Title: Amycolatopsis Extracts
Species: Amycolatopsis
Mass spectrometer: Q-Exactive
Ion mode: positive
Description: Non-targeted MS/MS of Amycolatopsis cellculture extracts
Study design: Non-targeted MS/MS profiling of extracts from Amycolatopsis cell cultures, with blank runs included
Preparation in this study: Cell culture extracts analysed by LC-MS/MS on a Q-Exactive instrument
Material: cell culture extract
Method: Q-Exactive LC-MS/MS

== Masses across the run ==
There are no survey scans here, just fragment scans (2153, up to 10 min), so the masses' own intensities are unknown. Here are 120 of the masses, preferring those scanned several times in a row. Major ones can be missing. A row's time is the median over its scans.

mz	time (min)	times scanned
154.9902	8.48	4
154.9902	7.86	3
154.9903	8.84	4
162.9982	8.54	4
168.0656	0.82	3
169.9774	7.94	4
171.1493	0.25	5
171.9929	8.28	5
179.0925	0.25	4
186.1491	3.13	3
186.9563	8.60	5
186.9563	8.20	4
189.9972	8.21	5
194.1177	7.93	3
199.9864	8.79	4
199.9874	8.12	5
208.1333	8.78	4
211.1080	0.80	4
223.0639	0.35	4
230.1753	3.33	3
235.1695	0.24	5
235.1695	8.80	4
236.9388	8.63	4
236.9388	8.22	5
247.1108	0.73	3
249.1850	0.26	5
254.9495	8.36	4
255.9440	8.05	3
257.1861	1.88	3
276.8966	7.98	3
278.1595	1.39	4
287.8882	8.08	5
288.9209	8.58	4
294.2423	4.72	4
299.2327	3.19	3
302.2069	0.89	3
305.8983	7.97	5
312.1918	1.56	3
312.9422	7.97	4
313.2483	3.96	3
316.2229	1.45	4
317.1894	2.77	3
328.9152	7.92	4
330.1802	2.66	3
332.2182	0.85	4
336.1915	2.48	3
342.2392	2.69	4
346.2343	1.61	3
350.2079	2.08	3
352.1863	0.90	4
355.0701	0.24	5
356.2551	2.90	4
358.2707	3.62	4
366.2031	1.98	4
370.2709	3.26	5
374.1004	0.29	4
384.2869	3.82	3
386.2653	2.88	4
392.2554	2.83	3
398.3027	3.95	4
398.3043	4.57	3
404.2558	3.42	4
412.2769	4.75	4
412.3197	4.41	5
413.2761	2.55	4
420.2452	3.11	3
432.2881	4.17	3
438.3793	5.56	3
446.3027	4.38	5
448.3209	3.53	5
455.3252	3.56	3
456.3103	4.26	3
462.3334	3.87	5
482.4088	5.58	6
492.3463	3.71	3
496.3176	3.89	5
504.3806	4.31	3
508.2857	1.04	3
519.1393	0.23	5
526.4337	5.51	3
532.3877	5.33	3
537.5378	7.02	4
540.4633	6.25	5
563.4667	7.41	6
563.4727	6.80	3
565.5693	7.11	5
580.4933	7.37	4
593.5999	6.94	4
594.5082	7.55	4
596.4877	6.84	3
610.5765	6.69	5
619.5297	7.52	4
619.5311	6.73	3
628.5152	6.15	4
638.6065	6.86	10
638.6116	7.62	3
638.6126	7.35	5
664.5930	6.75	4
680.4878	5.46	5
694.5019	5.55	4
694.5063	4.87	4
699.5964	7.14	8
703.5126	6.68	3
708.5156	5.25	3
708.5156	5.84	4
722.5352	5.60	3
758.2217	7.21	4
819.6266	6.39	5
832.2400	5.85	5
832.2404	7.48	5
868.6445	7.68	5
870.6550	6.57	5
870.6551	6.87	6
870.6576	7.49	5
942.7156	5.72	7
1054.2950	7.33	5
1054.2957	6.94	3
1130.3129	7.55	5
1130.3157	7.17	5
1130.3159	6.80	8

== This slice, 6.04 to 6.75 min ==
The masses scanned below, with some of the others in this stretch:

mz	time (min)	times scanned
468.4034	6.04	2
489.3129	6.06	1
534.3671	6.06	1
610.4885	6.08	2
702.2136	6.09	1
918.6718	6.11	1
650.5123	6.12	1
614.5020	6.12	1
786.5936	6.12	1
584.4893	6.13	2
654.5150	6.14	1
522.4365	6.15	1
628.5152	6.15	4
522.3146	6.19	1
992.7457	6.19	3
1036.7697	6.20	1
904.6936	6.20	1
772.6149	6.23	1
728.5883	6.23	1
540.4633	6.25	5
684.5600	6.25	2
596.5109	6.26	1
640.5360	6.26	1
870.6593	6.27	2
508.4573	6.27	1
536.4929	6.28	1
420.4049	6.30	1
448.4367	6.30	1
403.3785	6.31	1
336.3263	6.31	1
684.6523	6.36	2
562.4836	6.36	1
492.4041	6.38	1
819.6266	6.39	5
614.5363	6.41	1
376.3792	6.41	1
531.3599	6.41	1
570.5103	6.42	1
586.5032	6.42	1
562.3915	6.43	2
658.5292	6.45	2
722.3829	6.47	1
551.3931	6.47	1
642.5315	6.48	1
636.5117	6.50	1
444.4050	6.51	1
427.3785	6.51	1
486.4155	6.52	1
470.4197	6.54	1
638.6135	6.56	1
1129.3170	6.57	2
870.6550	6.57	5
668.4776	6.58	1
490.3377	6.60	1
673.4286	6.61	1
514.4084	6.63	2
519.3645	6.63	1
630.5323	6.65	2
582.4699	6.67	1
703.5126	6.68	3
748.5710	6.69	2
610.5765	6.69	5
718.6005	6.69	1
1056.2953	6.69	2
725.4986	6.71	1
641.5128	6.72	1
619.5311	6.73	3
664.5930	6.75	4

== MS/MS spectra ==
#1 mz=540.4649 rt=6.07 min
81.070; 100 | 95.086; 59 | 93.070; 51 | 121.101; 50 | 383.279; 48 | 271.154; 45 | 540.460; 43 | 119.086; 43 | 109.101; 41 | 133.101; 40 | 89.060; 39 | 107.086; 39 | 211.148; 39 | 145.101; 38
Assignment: Best ion formula, uncertain: C32H62NO5+. A better scan would help confirm this.
Peak formulas, by exact mass: 81.070 C6H9+; 93.070 C7H9+; 95.086 C7H11+; 107.086 C8H11+; 109.101 C8H13+; 119.086 C9H11+; 121.101 C9H13+; 133.101 C10H13+; 145.101 C11H13+; 211.148 C16H19+; 271.154 C14H23O5+; 383.279 C22H39O5+ loss of C10H23N; 540.460 C32H62NO5+ precursor

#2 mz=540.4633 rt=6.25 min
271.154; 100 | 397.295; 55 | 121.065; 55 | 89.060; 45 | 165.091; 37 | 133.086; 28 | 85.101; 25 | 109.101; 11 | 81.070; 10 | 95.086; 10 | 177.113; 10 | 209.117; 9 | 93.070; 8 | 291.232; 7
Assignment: C32H62NO5+; most likely C32H58O5 as [M+NH4]+. No structure assigned.
Peak formulas, by exact mass: 81.070 C6H9+; 85.101 C6H13+; 93.070 C7H9+; 95.086 C7H11+; 109.101 C8H13+; 121.065 C8H9O+; 165.091 C10H13O2+; 209.117 C12H17O3+; 271.154 C14H23O5+; 291.232 C19H31O2+; 397.295 C23H41O5+ loss of C9H21N

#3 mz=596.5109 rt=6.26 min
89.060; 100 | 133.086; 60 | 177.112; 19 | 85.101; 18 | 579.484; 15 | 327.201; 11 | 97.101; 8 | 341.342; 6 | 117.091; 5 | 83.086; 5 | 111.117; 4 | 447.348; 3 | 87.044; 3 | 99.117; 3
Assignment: C32H70NO8+; most likely C32H66O8 as [M+NH4]+. No structure assigned. Class: Organooxygen compounds.
Peak formulas, by exact mass: 83.086 C6H11+; 85.101 C6H13+; 97.101 C7H13+; 111.117 C8H15+; 117.091 C6H13O2+; 327.201 C14H31O8+; 579.484 C32H67O8+ loss of NH3
Structure candidates for C32H66O8 [M+NH4]+, most likely first: CCCCCCCCCCCCCCCCCCOCCOCCOCCOCCOCCOCCOCCO, p=0.51; none of these, p=0.49

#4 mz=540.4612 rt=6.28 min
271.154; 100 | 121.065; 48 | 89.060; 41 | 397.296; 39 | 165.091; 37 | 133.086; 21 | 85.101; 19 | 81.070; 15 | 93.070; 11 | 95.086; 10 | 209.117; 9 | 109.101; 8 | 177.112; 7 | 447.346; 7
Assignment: C32H62NO5+; most likely C32H58O5 as [M+NH4]+. No structure assigned.
Peak formulas, by exact mass: 81.070 C6H9+; 85.101 C6H13+; 93.070 C7H9+; 95.086 C7H11+; 109.101 C8H13+; 121.065 C8H9O+; 165.091 C10H13O2+; 209.117 C12H17O3+; 271.154 C14H23O5+; 397.296 C23H41O5+ loss of C9H21N

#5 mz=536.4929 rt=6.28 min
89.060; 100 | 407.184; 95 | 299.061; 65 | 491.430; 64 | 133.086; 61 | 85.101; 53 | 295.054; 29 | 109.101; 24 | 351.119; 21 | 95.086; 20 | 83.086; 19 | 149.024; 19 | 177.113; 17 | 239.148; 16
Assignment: Low-mass fragments fit 133.086 C6H13O3+, 109.101 C8H13+, 95.086 C7H11+, 89.060 C4H9O2+, 85.101 C6H13+, 83.086 C6H11+.

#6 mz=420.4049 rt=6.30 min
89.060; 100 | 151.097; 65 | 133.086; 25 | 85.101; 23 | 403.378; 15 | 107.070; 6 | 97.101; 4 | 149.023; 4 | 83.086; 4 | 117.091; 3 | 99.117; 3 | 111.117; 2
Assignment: C24H54NO4+; most likely C24H50O4 as [M+NH4]+. No structure assigned. Class: Organooxygen compounds.
Peak formulas, by exact mass: 85.101 C6H13+; 97.101 C7H13+; 107.070 C4H11O3+; 151.097 C6H15O4+; 403.378 C24H51O4+ loss of NH3
Structure candidates for C24H50O4 [M+NH4]+, most likely first: 2-[2-(2-octadecoxyethoxy)ethoxy]ethanol, CCCCCCCCCCCCCCCCCCOCCOCCOCCO, p=0.46; CC(C)CCCCCCCCCCCCCCCOCCOCCOCCO (in silico), p=0.06; none of these, p=0.48

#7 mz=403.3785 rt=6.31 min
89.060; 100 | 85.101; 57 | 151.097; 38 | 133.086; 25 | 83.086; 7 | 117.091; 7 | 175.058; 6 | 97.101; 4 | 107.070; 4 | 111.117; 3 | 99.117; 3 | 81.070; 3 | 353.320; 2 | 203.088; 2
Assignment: Comes out with scan 6, and the two masses fit one molecule, C24H50O4, as [M+NH4]+ there and [M+H]+ here. [M+H]+ of C24H50O4; a weak lead is 2-[2-(2-octadecoxyethoxy)ethoxy]ethanol, CCCCCCCCCCCCCCCCCCOCCOCCOCCO or something close to it.
Peak formulas, by exact mass: 83.086 C6H11+; 85.101 C6H13+; 117.091 C6H13O2+; 151.097 C6H15O4+

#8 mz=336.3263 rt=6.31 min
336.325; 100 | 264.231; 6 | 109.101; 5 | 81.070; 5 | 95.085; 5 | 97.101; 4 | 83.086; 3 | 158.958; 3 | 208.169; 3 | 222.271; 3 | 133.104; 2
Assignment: The ion is C22H42NO+.
Peak formulas, by exact mass: 81.070 C6H9+; 83.086 C6H11+; 95.085 C7H11+; 97.101 C7H13+; 109.101 C8H13+; 208.169 C13H22NO+ loss of C9H20; 264.231 C17H30NO+ loss of C5H12; 336.325 C22H42NO+ precursor
Structure candidates for C22H41NO [M+H]+, most likely first: CCCCCCCCCCCCCCCNC(=O)C1CC=CCC1 (in silico), p=0.08; none of these, p=0.92

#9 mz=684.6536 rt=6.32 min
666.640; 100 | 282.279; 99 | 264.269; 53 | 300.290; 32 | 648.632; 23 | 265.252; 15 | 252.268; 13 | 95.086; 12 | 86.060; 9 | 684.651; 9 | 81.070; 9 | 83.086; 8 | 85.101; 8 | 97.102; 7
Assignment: C42H86NO5+; most likely C42H85NO5 as [M+H]+. No structure assigned.
Peak formulas, by exact mass: 81.070 C6H9+; 83.086 C6H11+; 85.101 C6H13+; 86.060 C4H8NO+; 95.086 C7H11+; 97.102 C7H13+; 252.268 C17H34N+; 264.269 C18H34N+; 265.252 C18H33O+; 282.279 C18H36NO+; 300.290 C18H38NO2+; 648.632 C42H82NO3+ loss of 2 H2O; 666.640 C42H84NO4+ loss of H2O; 684.651 C42H86NO5+ precursor

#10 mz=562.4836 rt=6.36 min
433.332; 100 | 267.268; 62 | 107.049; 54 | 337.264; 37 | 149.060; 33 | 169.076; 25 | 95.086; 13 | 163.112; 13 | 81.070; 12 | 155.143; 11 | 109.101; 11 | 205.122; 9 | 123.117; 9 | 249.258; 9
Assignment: C35H64NO4+; most likely C35H60O4 as [M+NH4]+. No structure assigned.
Peak formulas, by exact mass: 81.070 C6H9+; 95.086 C7H11+; 107.049 C7H7O+; 109.101 C8H13+; 123.117 C9H15+; 149.060 C9H9O2+; 155.143 C10H19O+; 163.112 C11H15O+; 205.122 C13H17O2+; 249.258 C18H33+; 267.268 C18H35O+; 433.332 C27H45O4+ loss of C8H19N
Structure candidates for C35H60O4 [M+NH4]+, most likely first: 3-(3,5-ditert-butyl-4-hydroxyphenyl)propanoyl octadecanoate, CCCCCCCCCCCCCCCCCC(=O)OC(=O)CCc1cc(C(C)(C)C)c(O)c(C(C)(C)C)c1, p=0.10; none of these, p=0.90

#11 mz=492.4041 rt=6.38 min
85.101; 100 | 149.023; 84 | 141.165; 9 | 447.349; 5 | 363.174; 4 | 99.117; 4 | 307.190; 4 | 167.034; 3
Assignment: C30H54NO4+; most likely C30H50O4 as [M+NH4]+. No structure assigned. Class: Benzene and substituted derivatives.
Peak formulas, by exact mass: 85.101 C6H13+; 99.117 C7H15+; 149.023 C8H5O3+; 447.349 C28H47O4+ loss of C2H7N
Structure candidates for C30H50O4 [M+NH4]+, most likely first: Diundecyl phthalate, CCCCCCCCCCCOC(=O)c1ccccc1C(=O)OCCCCCCCCCCC, p=0.04; bis(9-methyldecyl) benzene-1,4-dicarboxylate, CC(C)CCCCCCCCOC(=O)c1ccc(C(=O)OCCCCCCCCC(C)C)cc1, p=0.03; CCCCCCCCCCCCOC(=O)c1ccc(C(=O)OCCCCCCCCCC)cc1 (in silico), p=0.03; none of these, p=0.90

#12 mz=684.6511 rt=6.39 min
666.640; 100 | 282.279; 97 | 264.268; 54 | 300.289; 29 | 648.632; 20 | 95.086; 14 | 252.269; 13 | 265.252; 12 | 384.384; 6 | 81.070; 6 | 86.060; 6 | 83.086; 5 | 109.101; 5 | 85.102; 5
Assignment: C42H86NO5+; most likely C42H85NO5 as [M+H]+. No structure assigned.
Peak formulas, by exact mass: 81.070 C6H9+; 83.086 C6H11+; 85.102 C6H13+; 86.060 C4H8NO+; 95.086 C7H11+; 109.101 C8H13+; 252.269 C17H34N+; 264.268 C18H34N+; 265.252 C18H33O+; 282.279 C18H36NO+; 300.289 C18H38NO2+; 384.384 C24H50NO2+; 648.632 C42H82NO3+ loss of 2 H2O; 666.640 C42H84NO4+ loss of H2O

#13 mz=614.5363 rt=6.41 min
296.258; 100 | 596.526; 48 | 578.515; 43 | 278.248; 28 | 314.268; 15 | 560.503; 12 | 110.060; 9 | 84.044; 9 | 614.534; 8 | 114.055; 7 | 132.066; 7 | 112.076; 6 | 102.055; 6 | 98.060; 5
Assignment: A weak lead: Cer 36:1;O5, C36H71NO6, [M+H]+.
Peak formulas, by exact mass: 84.044 C4H6NO+; 98.060 C5H8NO+; 102.055 C4H8NO2+; 110.060 C6H8NO+; 112.076 C6H10NO+; 114.055 C5H8NO2+; 132.066 C5H10NO3+; 278.248 C18H32NO+; 296.258 C18H34NO2+; 314.268 C18H36NO3+; 560.503 C36H66NO3+ loss of 3 H2O; 578.515 C36H68NO4+ loss of 2 H2O; 596.526 C36H70NO5+ loss of H2O; 614.534 C36H72NO6+ precursor

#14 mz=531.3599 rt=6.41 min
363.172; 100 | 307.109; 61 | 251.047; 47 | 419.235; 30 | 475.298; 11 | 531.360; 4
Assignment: C32H52O4P+; most likely C32H51O4P as [M+H]+. No structure assigned. Class: Organic phosphoric acids and derivatives.
Peak formulas, by exact mass: 251.047 C12H12O4P+; 307.109 C16H20O4P+; 363.172 C20H28O4P+ loss of C12H24; 419.235 C24H36O4P+ loss of C8H16; 475.298 C28H44O4P+ loss of C4H8; 531.360 C32H52O4P+ precursor
Structure candidates for C32H51O4P [M+H]+, most likely first: CCCCOP(=O)(Oc1ccc(C(C)(C)C)cc1C(C)(C)C)Oc1ccc(C(C)(C)C)cc1C(C)(C)C (in silico), p=0.16; none of these, p=0.84

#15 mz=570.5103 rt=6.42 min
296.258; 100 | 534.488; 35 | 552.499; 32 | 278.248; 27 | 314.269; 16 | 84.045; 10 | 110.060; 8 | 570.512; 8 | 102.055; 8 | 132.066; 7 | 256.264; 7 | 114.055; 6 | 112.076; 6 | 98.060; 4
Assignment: A weak lead: Cer 34:1;O4, C34H67NO5, [M+H]+.
Peak formulas, by exact mass: 84.045 C4H6NO+; 98.060 C5H8NO+; 102.055 C4H8NO2+; 110.060 C6H8NO+; 112.076 C6H10NO+; 114.055 C5H8NO2+; 132.066 C5H10NO3+; 256.264 C16H34NO+; 278.248 C18H32NO+; 296.258 C18H34NO2+; 314.269 C18H36NO3+; 534.488 C34H64NO3+ loss of 2 H2O; 552.499 C34H66NO4+ loss of H2O; 570.512 C34H68NO5+ precursor

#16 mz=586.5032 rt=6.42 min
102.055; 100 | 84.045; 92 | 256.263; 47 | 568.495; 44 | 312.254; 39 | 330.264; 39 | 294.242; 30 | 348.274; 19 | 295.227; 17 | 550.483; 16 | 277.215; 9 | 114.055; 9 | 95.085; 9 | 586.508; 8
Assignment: Best ion formula, uncertain: C34H68NO6+.
Peak formulas, by exact mass: 84.045 C4H6NO+; 95.085 C7H11+; 102.055 C4H8NO2+; 114.055 C5H8NO2+; 256.263 C16H34NO+; 277.215 C18H29O2+; 294.242 C18H32NO2+; 295.227 C18H31O3+; 312.254 C18H34NO3+; 330.264 C18H36NO4+; 348.274 C18H38NO5+; 550.483 C34H64NO4+ loss of 2 H2O; 568.495 C34H66NO5+ loss of H2O; 586.508 C34H68NO6+ precursor

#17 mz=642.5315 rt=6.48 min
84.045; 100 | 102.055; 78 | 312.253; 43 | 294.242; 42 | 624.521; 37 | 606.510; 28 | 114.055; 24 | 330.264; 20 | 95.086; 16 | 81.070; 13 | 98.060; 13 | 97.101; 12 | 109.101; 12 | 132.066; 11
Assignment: The ion is C37H72NO7+.
Peak formulas, by exact mass: 81.070 C6H9+; 84.045 C4H6NO+; 95.086 C7H11+; 97.101 C7H13+; 98.060 C5H8NO+; 102.055 C4H8NO2+; 109.101 C8H13+; 114.055 C5H8NO2+; 132.066 C5H10NO3+; 294.242 C18H32NO2+; 312.253 C18H34NO3+; 330.264 C18H36NO4+; 606.510 C37H68NO5+ loss of 2 H2O; 624.521 C37H70NO6+ loss of H2O

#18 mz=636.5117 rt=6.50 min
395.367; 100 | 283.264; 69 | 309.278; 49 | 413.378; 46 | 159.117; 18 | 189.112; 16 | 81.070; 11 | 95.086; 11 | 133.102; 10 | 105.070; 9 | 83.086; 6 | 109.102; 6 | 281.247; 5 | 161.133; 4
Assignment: Low-mass fragments fit 159.117 C12H15+, 133.102 C10H13+, 109.102 C8H13+, 105.070 C8H9+, 95.086 C7H11+, 83.086 C6H11+, 81.070 C6H9+. Tentative formulas, best first: C38H71NO4P+, score 0.21.

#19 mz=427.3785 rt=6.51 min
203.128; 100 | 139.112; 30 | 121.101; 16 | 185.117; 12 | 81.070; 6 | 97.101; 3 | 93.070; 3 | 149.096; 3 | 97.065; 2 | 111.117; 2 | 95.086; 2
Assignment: C26H51O4+; most likely C26H50O4 as [M+H]+. No structure assigned. Class: Fatty Acyls.
Peak formulas, by exact mass: 81.070 C6H9+; 121.101 C9H13+; 139.112 C9H15O+; 185.117 C10H17O3+; 203.128 C10H19O4+
Structure candidates for C26H50O4 [M+H]+, most likely first: bis (2ethylhexyl) sebacate, CCCCC(CC)COC(=O)CCCCCCCCC(=O)OCC(CC)CCCC, p=0.23; Dioctyl sebacate, CCCCCCCCOC(=O)CCCCCCCCC(=O)OCCCCCCCC, p=0.09; 10-O-(2-ethylhexyl) 1-O-octyl decanedioate, CCCCCCCCOC(=O)CCCCCCCCC(=O)OCC(CC)CCCC, p=0.05; bis(6-methylheptyl) decanedioate, CC(C)CCCCCOC(=O)CCCCCCCCC(=O)OCCCCCC(C)C, p=0.04; none of these, p=0.59

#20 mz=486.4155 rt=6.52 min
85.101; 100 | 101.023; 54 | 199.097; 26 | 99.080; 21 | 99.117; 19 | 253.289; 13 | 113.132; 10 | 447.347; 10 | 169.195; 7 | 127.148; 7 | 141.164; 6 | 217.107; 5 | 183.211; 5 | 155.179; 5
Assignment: C28H56NO5+; most likely C28H52O5 as [M+NH4]+. No structure assigned.
Peak formulas, by exact mass: 85.101 C6H13+; 99.080 C6H11O+; 99.117 C7H15+; 101.023 C4H5O3+; 113.132 C8H17+; 127.148 C9H19+; 141.164 C10H21+; 155.179 C11H23+; 169.195 C12H25+; 183.211 C13H27+; 199.097 C10H15O4+; 217.107 C10H17O5+; 253.289 C18H37+

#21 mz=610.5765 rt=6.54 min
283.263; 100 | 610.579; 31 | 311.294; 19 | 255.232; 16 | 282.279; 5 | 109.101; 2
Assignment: The ion is C38H76NO4+.
Peak formulas, by exact mass: 255.232 C16H31O2+; 282.279 C18H36NO+; 283.263 C18H35O2+; 311.294 C20H39O2+; 610.579 C38H76NO4+ precursor

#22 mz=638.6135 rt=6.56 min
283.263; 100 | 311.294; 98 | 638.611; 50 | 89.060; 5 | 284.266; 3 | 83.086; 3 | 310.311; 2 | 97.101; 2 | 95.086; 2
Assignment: The ion is C40H80NO4+.
Peak formulas, by exact mass: 283.263 C18H35O2+; 311.294 C20H39O2+; 638.611 C40H80NO4+ precursor

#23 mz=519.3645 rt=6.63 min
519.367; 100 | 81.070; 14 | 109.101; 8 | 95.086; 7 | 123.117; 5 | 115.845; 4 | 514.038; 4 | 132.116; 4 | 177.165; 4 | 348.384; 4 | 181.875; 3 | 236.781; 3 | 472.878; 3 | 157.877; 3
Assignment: C29H52NaO6+; most likely C29H52O6 as [M+Na]+. No structure assigned. This ion alone may not settle the call.
Peak formulas, by exact mass: 81.070 C6H9+; 95.086 C7H11+; 109.101 C8H13+; 123.117 C9H15+; 177.165 C13H21+; 519.367 C29H52NaO6+ precursor

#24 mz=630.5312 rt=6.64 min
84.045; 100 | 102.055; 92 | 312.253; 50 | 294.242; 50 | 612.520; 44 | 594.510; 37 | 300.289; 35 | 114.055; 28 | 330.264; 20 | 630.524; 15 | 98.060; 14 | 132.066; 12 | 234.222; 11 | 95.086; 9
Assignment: C36H72NO7+; most likely C36H71NO7 as [M+H]+. No structure assigned.
Peak formulas, by exact mass: 84.045 C4H6NO+; 95.086 C7H11+; 98.060 C5H8NO+; 102.055 C4H8NO2+; 114.055 C5H8NO2+; 132.066 C5H10NO3+; 234.222 C16H28N+; 294.242 C18H32NO2+; 300.289 C18H38NO2+; 312.253 C18H34NO3+; 330.264 C18H36NO4+; 594.510 C36H68NO5+ loss of 2 H2O; 612.520 C36H70NO6+ loss of H2O; 630.524 C36H72NO7+ precursor

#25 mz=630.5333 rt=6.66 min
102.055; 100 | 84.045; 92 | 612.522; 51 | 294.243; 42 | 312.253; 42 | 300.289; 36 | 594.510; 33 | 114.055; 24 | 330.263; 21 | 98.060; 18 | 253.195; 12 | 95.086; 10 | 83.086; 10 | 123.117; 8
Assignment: C36H72NO7+; most likely C36H71NO7 as [M+H]+. No structure assigned.
Peak formulas, by exact mass: 83.086 C6H11+; 84.045 C4H6NO+; 95.086 C7H11+; 98.060 C5H8NO+; 102.055 C4H8NO2+; 114.055 C5H8NO2+; 123.117 C9H15+; 253.195 C19H25+; 294.243 C18H32NO2+; 300.289 C18H38NO2+; 312.253 C18H34NO3+; 330.263 C18H36NO4+; 594.510 C36H68NO5+ loss of 2 H2O; 612.522 C36H70NO6+ loss of H2O

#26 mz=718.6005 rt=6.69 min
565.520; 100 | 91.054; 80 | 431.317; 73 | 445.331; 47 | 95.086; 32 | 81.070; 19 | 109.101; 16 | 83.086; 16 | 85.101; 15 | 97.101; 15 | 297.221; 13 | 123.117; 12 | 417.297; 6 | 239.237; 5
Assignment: [M+NH4]+ of C44H76O6; a weak lead is (2-hexadecanoyloxy-3-octadecanoyloxypropyl) benzoate, CCCCCCCCCCCCCCCCCC(=O)OCC(COC(=O)c1ccccc1)OC(=O)CCCCCCCCCCCCCCC or something close to it. Class: Glycerolipids.
Peak formulas, by exact mass: 81.070 C6H9+; 83.086 C6H11+; 85.101 C6H13+; 91.054 C7H7+; 95.086 C7H11+; 97.101 C7H13+; 109.101 C8H13+; 123.117 C9H15+; 239.237 C16H31O+; 297.221 C21H29O+; 431.317 C27H43O4+; 445.331 C28H45O4+; 565.520 C36H69O4+ loss of C8H11NO2

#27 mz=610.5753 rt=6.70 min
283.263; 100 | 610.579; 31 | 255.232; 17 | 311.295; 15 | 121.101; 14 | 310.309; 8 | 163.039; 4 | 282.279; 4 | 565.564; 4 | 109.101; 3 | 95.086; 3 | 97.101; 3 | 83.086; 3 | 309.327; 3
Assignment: The ion is C38H76NO4+.
Peak formulas, by exact mass: 121.101 C9H13+; 255.232 C16H31O2+; 283.263 C18H35O2+; 310.309 C20H40NO+; 311.295 C20H39O2+; 610.579 C38H76NO4+ precursor
Structure candidates for C38H76NO4 [M]+, most likely first: bis(2-hexadecanoyloxyethyl)-dimethylazanium, CCCCCCCCCCCCCCCC(=O)OCC[N+](C)(C)CCOC(=O)CCCCCCCCCCCCCCC, p=0.18; none of these, p=0.82

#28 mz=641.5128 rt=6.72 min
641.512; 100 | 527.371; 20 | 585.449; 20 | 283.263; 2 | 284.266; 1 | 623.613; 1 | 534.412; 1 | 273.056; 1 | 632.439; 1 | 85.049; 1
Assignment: Best ion formula, uncertain: C39H70NaO5+. This ion alone may not settle the call.
Peak formulas, by exact mass: 283.263 C18H35O2+; 527.371 C31H52NaO5+ loss of C8H18; 585.449 C35H62NaO5+ loss of C4H8; 641.512 C39H70NaO5+ precursor

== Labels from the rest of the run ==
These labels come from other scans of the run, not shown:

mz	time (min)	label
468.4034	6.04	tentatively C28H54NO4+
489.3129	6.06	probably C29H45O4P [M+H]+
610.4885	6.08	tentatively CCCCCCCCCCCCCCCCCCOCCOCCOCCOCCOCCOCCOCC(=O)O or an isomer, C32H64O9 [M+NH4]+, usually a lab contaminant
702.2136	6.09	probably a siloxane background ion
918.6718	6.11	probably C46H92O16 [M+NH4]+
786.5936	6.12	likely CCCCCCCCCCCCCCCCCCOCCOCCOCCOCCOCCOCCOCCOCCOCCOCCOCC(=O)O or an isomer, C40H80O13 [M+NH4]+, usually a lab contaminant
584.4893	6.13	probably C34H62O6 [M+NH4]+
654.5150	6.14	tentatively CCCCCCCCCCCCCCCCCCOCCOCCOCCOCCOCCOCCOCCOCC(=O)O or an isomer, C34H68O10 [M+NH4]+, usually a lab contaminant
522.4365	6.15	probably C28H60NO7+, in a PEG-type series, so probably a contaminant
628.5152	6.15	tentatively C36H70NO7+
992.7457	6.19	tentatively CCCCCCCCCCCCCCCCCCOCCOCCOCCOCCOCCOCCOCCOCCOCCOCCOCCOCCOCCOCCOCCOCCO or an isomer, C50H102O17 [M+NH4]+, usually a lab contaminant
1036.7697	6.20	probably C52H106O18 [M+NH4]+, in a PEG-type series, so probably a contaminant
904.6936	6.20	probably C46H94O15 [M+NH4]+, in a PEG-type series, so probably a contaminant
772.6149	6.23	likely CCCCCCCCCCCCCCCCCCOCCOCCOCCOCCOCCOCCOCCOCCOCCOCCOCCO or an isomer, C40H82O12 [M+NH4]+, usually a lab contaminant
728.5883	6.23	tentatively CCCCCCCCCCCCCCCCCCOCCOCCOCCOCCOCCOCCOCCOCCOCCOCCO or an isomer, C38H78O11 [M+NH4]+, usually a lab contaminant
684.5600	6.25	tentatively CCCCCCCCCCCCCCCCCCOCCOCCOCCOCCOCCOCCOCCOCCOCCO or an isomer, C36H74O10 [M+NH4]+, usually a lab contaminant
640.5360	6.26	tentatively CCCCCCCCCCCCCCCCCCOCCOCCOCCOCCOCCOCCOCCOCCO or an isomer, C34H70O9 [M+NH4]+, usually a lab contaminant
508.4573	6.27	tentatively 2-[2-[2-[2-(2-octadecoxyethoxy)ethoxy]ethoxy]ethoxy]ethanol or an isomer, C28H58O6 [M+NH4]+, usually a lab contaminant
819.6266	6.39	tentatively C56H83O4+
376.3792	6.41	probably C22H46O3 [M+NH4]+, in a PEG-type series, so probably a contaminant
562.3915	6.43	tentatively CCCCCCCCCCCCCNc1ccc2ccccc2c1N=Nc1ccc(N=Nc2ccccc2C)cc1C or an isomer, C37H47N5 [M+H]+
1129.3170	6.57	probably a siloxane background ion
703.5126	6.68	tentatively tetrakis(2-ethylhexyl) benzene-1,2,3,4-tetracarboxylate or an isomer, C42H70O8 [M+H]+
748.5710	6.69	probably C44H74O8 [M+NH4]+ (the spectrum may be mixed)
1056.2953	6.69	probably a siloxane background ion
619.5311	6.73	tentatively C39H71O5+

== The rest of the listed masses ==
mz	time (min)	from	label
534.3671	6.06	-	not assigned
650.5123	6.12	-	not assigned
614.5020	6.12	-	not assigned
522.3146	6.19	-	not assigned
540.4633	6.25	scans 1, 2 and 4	probably C32H58O5 [M+NH4]+
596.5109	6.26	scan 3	probably C32H66O8 [M+NH4]+, in a PEG-type series, so probably a contaminant
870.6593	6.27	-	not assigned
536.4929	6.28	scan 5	not assigned
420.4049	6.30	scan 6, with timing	probably [M+NH4]+ of the molecule that gives 403.3785 (tentatively 2-[2-(2-octadecoxyethoxy)ethoxy]ethanol or an isomer), usually a lab contaminant
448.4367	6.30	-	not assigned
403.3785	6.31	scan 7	tentatively 2-[2-(2-octadecoxyethoxy)ethoxy]ethanol or an isomer, C24H50O4 [M+H]+, usually a lab contaminant
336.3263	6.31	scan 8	C22H42NO+
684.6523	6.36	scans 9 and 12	probably C42H85NO5 [M+H]+
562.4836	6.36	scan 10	probably C35H60O4 [M+NH4]+
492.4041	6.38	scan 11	probably C30H50O4 [M+NH4]+
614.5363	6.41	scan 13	tentatively Cer 36:1;O5, C36H71NO6 [M+H]+
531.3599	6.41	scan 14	probably C32H51O4P [M+H]+
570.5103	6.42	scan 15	tentatively Cer 34:1;O4, C34H67NO5 [M+H]+
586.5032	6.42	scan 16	tentatively C34H68NO6+
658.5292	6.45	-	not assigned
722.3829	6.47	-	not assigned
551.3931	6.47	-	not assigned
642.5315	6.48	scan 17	C37H72NO7+
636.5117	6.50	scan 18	not assigned
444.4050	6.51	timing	probably [M+NH4]+ of the molecule that gives 427.3785 (C26H50O4)
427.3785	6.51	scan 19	probably C26H50O4 [M+H]+
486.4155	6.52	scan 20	probably C28H52O5 [M+NH4]+
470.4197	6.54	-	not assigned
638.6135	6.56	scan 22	C40H80NO4+
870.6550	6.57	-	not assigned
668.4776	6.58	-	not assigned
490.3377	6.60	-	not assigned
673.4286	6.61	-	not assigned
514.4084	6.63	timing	probably [M+NH4]+ of the molecule that gives 519.3645 (C29H52O6)
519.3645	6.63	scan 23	probably C29H52O6 [M+Na]+
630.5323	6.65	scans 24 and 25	probably C36H71NO7 [M+H]+
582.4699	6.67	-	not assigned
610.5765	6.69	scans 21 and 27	C38H76NO4+
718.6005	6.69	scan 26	tentatively (2-hexadecanoyloxy-3-octadecanoyloxypropyl) benzoate or an isomer, C44H76O6 [M+NH4]+
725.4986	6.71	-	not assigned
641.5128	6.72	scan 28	tentatively C39H70NaO5+
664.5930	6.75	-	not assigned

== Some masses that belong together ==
- At 6.31 min, 2 masses probably come from one molecule, tentatively 2-[2-(2-octadecoxyethoxy)ethoxy]ethanol or an isomer (C24H50O4), usually a lab contaminant: 403.3785 [M+H]+ and 420.4049 [M+NH4]+.
- At 6.51 min, 2 masses probably come from one molecule, C26H50O4: 427.3785 [M+H]+ and 444.4050 [M+NH4]+.
- At 6.63 min, 2 masses probably come from one molecule, C29H52O6: 519.3645 [M+Na]+ and 514.4084 [M+NH4]+.